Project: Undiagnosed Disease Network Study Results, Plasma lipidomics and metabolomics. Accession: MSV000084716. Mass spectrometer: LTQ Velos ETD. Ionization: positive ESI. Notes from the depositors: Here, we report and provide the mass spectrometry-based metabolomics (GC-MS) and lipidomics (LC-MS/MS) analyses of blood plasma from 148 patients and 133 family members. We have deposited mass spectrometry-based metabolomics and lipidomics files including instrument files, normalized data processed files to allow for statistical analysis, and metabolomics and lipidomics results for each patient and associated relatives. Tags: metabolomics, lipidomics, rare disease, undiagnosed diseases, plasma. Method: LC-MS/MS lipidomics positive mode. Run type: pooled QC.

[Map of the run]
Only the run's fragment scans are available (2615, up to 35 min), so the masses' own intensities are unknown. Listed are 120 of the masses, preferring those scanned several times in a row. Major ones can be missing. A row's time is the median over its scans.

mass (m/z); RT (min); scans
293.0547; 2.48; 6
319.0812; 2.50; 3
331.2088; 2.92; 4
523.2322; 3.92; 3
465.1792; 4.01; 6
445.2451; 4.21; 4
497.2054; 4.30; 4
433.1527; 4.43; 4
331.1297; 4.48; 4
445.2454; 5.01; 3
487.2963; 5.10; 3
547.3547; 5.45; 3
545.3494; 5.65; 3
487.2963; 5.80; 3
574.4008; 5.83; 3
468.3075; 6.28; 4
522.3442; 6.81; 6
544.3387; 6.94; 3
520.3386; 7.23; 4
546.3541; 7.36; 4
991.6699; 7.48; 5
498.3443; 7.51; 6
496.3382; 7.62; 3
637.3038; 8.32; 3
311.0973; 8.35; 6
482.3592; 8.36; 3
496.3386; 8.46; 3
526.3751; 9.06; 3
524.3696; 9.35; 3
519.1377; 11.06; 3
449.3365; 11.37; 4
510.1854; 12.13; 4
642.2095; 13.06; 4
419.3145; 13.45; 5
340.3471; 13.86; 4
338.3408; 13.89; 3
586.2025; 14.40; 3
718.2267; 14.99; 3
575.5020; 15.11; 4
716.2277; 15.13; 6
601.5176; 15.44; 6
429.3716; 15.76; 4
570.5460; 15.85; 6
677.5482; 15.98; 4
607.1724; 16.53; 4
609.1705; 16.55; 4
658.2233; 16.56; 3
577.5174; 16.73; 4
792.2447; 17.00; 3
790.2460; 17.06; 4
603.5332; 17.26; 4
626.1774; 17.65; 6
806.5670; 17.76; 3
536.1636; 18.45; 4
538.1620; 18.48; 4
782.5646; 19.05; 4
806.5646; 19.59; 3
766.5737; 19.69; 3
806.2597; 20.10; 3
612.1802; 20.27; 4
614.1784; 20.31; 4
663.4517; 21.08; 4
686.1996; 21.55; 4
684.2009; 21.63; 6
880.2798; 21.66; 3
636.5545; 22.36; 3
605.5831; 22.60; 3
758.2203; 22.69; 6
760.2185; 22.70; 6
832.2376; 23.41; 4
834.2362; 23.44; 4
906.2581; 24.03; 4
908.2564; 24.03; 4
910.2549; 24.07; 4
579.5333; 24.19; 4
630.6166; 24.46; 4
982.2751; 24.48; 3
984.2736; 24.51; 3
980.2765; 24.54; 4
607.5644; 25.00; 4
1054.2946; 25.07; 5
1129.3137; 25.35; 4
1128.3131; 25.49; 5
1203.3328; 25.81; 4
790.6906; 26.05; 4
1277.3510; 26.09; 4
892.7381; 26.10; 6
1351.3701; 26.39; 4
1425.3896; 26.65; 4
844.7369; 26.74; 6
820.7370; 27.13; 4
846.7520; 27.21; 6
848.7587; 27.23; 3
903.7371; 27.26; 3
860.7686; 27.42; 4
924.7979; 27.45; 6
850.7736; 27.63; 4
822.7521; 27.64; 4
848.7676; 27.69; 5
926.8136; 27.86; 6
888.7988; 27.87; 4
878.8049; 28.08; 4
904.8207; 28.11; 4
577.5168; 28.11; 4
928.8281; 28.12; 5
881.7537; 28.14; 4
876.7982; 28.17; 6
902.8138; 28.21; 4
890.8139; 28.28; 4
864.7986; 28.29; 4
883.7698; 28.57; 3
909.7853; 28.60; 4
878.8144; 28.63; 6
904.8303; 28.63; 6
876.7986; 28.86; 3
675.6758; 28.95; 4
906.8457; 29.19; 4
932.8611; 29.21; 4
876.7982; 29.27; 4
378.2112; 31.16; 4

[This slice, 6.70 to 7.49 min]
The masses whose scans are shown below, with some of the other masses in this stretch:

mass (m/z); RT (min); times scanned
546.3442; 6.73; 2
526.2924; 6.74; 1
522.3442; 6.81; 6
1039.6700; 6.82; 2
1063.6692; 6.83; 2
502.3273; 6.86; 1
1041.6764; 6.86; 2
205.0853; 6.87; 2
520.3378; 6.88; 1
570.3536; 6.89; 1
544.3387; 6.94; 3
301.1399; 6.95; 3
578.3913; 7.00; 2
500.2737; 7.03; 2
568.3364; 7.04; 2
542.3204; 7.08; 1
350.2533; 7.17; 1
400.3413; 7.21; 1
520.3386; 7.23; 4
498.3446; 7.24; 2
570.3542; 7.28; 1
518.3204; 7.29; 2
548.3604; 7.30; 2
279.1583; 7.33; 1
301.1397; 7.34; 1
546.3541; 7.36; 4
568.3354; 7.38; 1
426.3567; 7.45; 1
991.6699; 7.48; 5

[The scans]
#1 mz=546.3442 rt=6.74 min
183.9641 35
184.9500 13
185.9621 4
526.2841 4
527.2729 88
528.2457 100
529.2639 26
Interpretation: Tentative composition C28H51NO7P+. The selected precursor is its M+2 isotope peak.

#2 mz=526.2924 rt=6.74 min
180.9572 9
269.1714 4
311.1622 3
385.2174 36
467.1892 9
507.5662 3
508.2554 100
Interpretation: Tentative composition C30H36N7O2+. This scan alone may not settle the call.

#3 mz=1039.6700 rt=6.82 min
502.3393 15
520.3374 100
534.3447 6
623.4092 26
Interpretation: Tentative composition C52H101N2O14P2+. This scan alone may not settle the call. Much of the strong signal is not assigned to this ion.

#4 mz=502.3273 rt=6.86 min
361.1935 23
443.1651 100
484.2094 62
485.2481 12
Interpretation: Tentative composition C26H49NO6P+. This scan alone may not settle the call.

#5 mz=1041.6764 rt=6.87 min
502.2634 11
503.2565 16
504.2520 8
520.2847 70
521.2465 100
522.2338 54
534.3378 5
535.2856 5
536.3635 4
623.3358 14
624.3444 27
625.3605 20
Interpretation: Tentative composition C52H101N2O14P2+. The selected precursor is its M+2 isotope peak.

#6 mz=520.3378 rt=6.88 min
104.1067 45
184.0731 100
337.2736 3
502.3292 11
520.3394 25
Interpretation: Lipid: LPC 18:2 (C26H50NO7P, [M+H]+).
Peaks:
520.3394: precursor
502.3292: C26H49NO6P+
184.0731: C5H15NO4P+
104.1067: C5H14NO+

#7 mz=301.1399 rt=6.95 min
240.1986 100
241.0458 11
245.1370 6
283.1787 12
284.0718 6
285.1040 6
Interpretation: Tentative composition C16H22NaO4+. This scan alone may not settle the call.

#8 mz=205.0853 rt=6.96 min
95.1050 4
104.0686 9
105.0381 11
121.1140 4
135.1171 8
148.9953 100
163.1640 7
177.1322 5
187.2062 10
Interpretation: Tentative composition C12H13O3+. This scan alone may not settle the call. Much of the strong signal is not assigned to this ion.

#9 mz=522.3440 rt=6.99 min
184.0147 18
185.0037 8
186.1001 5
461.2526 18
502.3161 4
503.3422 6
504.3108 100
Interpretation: Tentative composition C26H51NO7P+. The selected precursor is its M+2 isotope peak.

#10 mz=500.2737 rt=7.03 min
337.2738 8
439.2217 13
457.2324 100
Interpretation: A weak lead: LPE 18:2, C23H44NO7P, [M+Na]+.
Peaks:
457.2324: C21H39NaO7P+
439.2217: C21H37NaO6P+
337.2738: C21H37O3+

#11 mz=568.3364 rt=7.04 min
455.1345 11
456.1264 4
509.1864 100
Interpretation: Tentative composition C28H52NNaO7P+. This ion alone may not settle the call. Much of the strong signal is not assigned to this ion.

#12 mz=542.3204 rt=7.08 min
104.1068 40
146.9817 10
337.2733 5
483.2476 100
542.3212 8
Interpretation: Ion C26H50NNaO7P+, likely [M+Na]+ of C26H50NO7P; structure open.
Peaks:
542.3212: precursor
483.2476: C23H41NaO7P+
337.2733: C21H37O3+
146.9817: C2H5NaO4P+
104.1068: C5H14NO+

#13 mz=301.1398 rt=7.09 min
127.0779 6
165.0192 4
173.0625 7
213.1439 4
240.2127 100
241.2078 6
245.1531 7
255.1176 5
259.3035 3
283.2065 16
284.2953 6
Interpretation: Ion formula C16H22NaO4+; adduct and structure open. This ion alone may not settle the call.

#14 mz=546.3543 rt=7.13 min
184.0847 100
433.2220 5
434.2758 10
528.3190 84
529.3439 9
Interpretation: Tentative composition C28H53NO7P+. This scan alone may not settle the call.

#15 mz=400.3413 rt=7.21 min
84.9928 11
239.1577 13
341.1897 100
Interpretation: Ion formula C23H46NO4+; adduct and structure open. Much of the strong signal is not assigned to this ion.

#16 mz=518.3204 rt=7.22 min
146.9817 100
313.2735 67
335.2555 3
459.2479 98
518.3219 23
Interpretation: A weak lead: LPC 16:0, C24H50NO7P, [M+Na]+.
Peaks:
518.3219: precursor
459.2479: C21H41NaO7P+
313.2735: C19H37O3+
146.9817: C2H5NaO4P+

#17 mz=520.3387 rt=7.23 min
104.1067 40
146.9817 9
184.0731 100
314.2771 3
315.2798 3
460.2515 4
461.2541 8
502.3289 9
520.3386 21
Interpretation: A weak lead: LPC 18:2, C26H50NO7P, [M+H]+.
Peaks:
520.3386: precursor
502.3289: C26H49NO6P+
184.0731: C5H15NO4P+
104.1067: C5H14NO+

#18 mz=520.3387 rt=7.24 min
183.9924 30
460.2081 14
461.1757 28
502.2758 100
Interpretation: Ion formula C26H51NO7P+; adduct and structure open. This scan alone may not settle the call. Much of the strong signal is not assigned to this ion.

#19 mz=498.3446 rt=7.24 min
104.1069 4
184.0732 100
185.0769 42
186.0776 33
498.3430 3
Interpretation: Tentative composition C24H51NO7P+. The selected precursor is its M+2 isotope peak.

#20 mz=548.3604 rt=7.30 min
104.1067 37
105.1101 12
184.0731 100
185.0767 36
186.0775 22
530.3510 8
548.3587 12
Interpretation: A weak lead: LPC 20:3, C28H52NO7P, [M+H]+. The selected precursor is its M+2 isotope peak.

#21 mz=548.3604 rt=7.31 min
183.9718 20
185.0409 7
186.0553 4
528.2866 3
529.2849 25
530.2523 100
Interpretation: Tentative composition C28H53NO7P+. The selected precursor is its M+2 isotope peak.

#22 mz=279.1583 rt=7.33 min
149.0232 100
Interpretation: [M+H]+ of C16H22O4; a weak lead is Dibutyl phthalate, CCCCOC(=O)c1ccccc1C(=O)OCCCC or something close to it.
Peaks:
149.0232: C8H5O3+

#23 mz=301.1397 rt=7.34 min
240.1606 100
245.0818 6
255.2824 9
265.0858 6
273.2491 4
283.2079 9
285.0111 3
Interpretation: Tentative composition C16H22NaO4+. This ion alone may not settle the call.

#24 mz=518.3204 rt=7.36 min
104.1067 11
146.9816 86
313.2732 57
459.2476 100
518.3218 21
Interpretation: A weak lead: LPC 16:0, C24H50NO7P, [M+Na]+.
Peaks:
518.3218: precursor
459.2476: C21H41NaO7P+
313.2732: C19H37O3+
146.9816: C2H5NaO4P+
104.1067: C5H14NO+

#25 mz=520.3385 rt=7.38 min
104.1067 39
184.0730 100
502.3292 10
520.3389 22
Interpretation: Ion C26H51NO7P+, likely [M+H]+ of C26H50NO7P; structure open.
Peaks:
520.3389: precursor
502.3292: C26H49NO6P+
184.0730: C5H15NO4P+
104.1067: C5H14NO+

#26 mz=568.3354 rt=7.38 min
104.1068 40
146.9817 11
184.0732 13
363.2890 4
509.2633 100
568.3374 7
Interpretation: Ion C28H52NNaO7P+, likely [M+Na]+ of C28H52NO7P; structure open.
Peaks:
568.3374: precursor
509.2633: C25H43NaO7P+
146.9817: C2H5NaO4P+
104.1068: C5H14NO+

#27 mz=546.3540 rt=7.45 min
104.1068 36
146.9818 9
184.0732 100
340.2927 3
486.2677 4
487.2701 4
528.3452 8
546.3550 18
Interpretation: Comes out with scan 26, and the two masses fit one molecule, C28H52NO7P, as [M+Na]+ there and [M+H]+ here. Probably LPC 20:3, C28H52NO7P, as [M+H]+.
Peaks:
546.3550: precursor
528.3452: C28H51NO6P+
184.0732: C5H15NO4P+
104.1068: C5H14NO+

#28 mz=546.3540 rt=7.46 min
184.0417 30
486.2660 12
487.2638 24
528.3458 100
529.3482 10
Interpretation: Appears at about the same time as scan 26, and the two masses fit one molecule, C28H52NO7P, as [M+Na]+ there and [M+H]+ here. A weak lead: LPC 20:3, C28H52NO7P, [M+H]+. This scan alone may not settle the call.
Peaks:
528.3458: C28H51NO6P+

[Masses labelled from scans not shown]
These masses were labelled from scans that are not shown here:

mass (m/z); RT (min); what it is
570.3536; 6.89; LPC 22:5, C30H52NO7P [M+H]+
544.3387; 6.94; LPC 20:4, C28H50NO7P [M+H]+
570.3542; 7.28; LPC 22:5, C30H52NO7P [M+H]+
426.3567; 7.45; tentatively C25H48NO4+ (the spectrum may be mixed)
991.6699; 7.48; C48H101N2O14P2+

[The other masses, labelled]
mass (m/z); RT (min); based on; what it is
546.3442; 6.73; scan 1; perhaps an isotope peak of C28H51NO7P+
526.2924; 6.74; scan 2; tentatively C30H36N7O2+
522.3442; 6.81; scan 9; perhaps an isotope peak of C26H51NO7P+
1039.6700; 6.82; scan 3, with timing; probably [2M+H]+ of the molecule that gives 520.3378 (LPC 18:2)
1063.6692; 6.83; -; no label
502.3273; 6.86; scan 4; tentatively C26H49NO6P+
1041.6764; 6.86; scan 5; perhaps an isotope peak of C52H101N2O14P2+
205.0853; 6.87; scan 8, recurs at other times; tentatively C12H13O3+ (the spectrum may be mixed) (perhaps background, or a peak's tail)
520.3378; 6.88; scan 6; LPC 18:2, C26H50NO7P [M+H]+
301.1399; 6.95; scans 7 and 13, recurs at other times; tentatively C16H22NaO4+ (perhaps background, or a peak's tail)
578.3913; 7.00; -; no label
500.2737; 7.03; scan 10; tentatively LPE 18:2, C23H44NO7P [M+Na]+
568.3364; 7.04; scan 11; tentatively C28H52NNaO7P+ (the spectrum may be mixed)
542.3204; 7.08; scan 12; probably C26H50NO7P [M+Na]+
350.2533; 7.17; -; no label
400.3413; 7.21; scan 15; probably C23H46NO4+ (the spectrum may be mixed)
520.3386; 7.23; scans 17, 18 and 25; tentatively LPC 18:2, C26H50NO7P [M+H]+
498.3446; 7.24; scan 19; perhaps an isotope peak of C24H51NO7P+
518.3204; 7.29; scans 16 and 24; tentatively LPC 16:0, C24H50NO7P [M+Na]+
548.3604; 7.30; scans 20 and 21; perhaps an isotope peak of C28H53NO7P+
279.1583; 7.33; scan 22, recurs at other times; tentatively Dibutyl phthalate or an isomer, C16H22O4 [M+H]+, usually a lab contaminant (perhaps background, or a peak's tail)
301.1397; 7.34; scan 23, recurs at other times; tentatively C16H22NaO4+ (perhaps background, or a peak's tail)
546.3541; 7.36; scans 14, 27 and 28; likely LPC 20:3, C28H52NO7P [M+H]+
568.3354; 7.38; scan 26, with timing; probably [M+Na]+ of the molecule that gives 546.3541 (likely LPC 20:3)

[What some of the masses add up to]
- At 6.88 min, 2 masses probably come from one molecule, LPC 18:2 (C26H50NO7P): 520.3378 [M+H]+ and 1039.6700 [2M+H]+.
- At 7.36 min, 2 masses probably come from one molecule, likely LPC 20:3 (C28H52NO7P): 546.3541 [M+H]+ and 568.3354 [M+Na]+.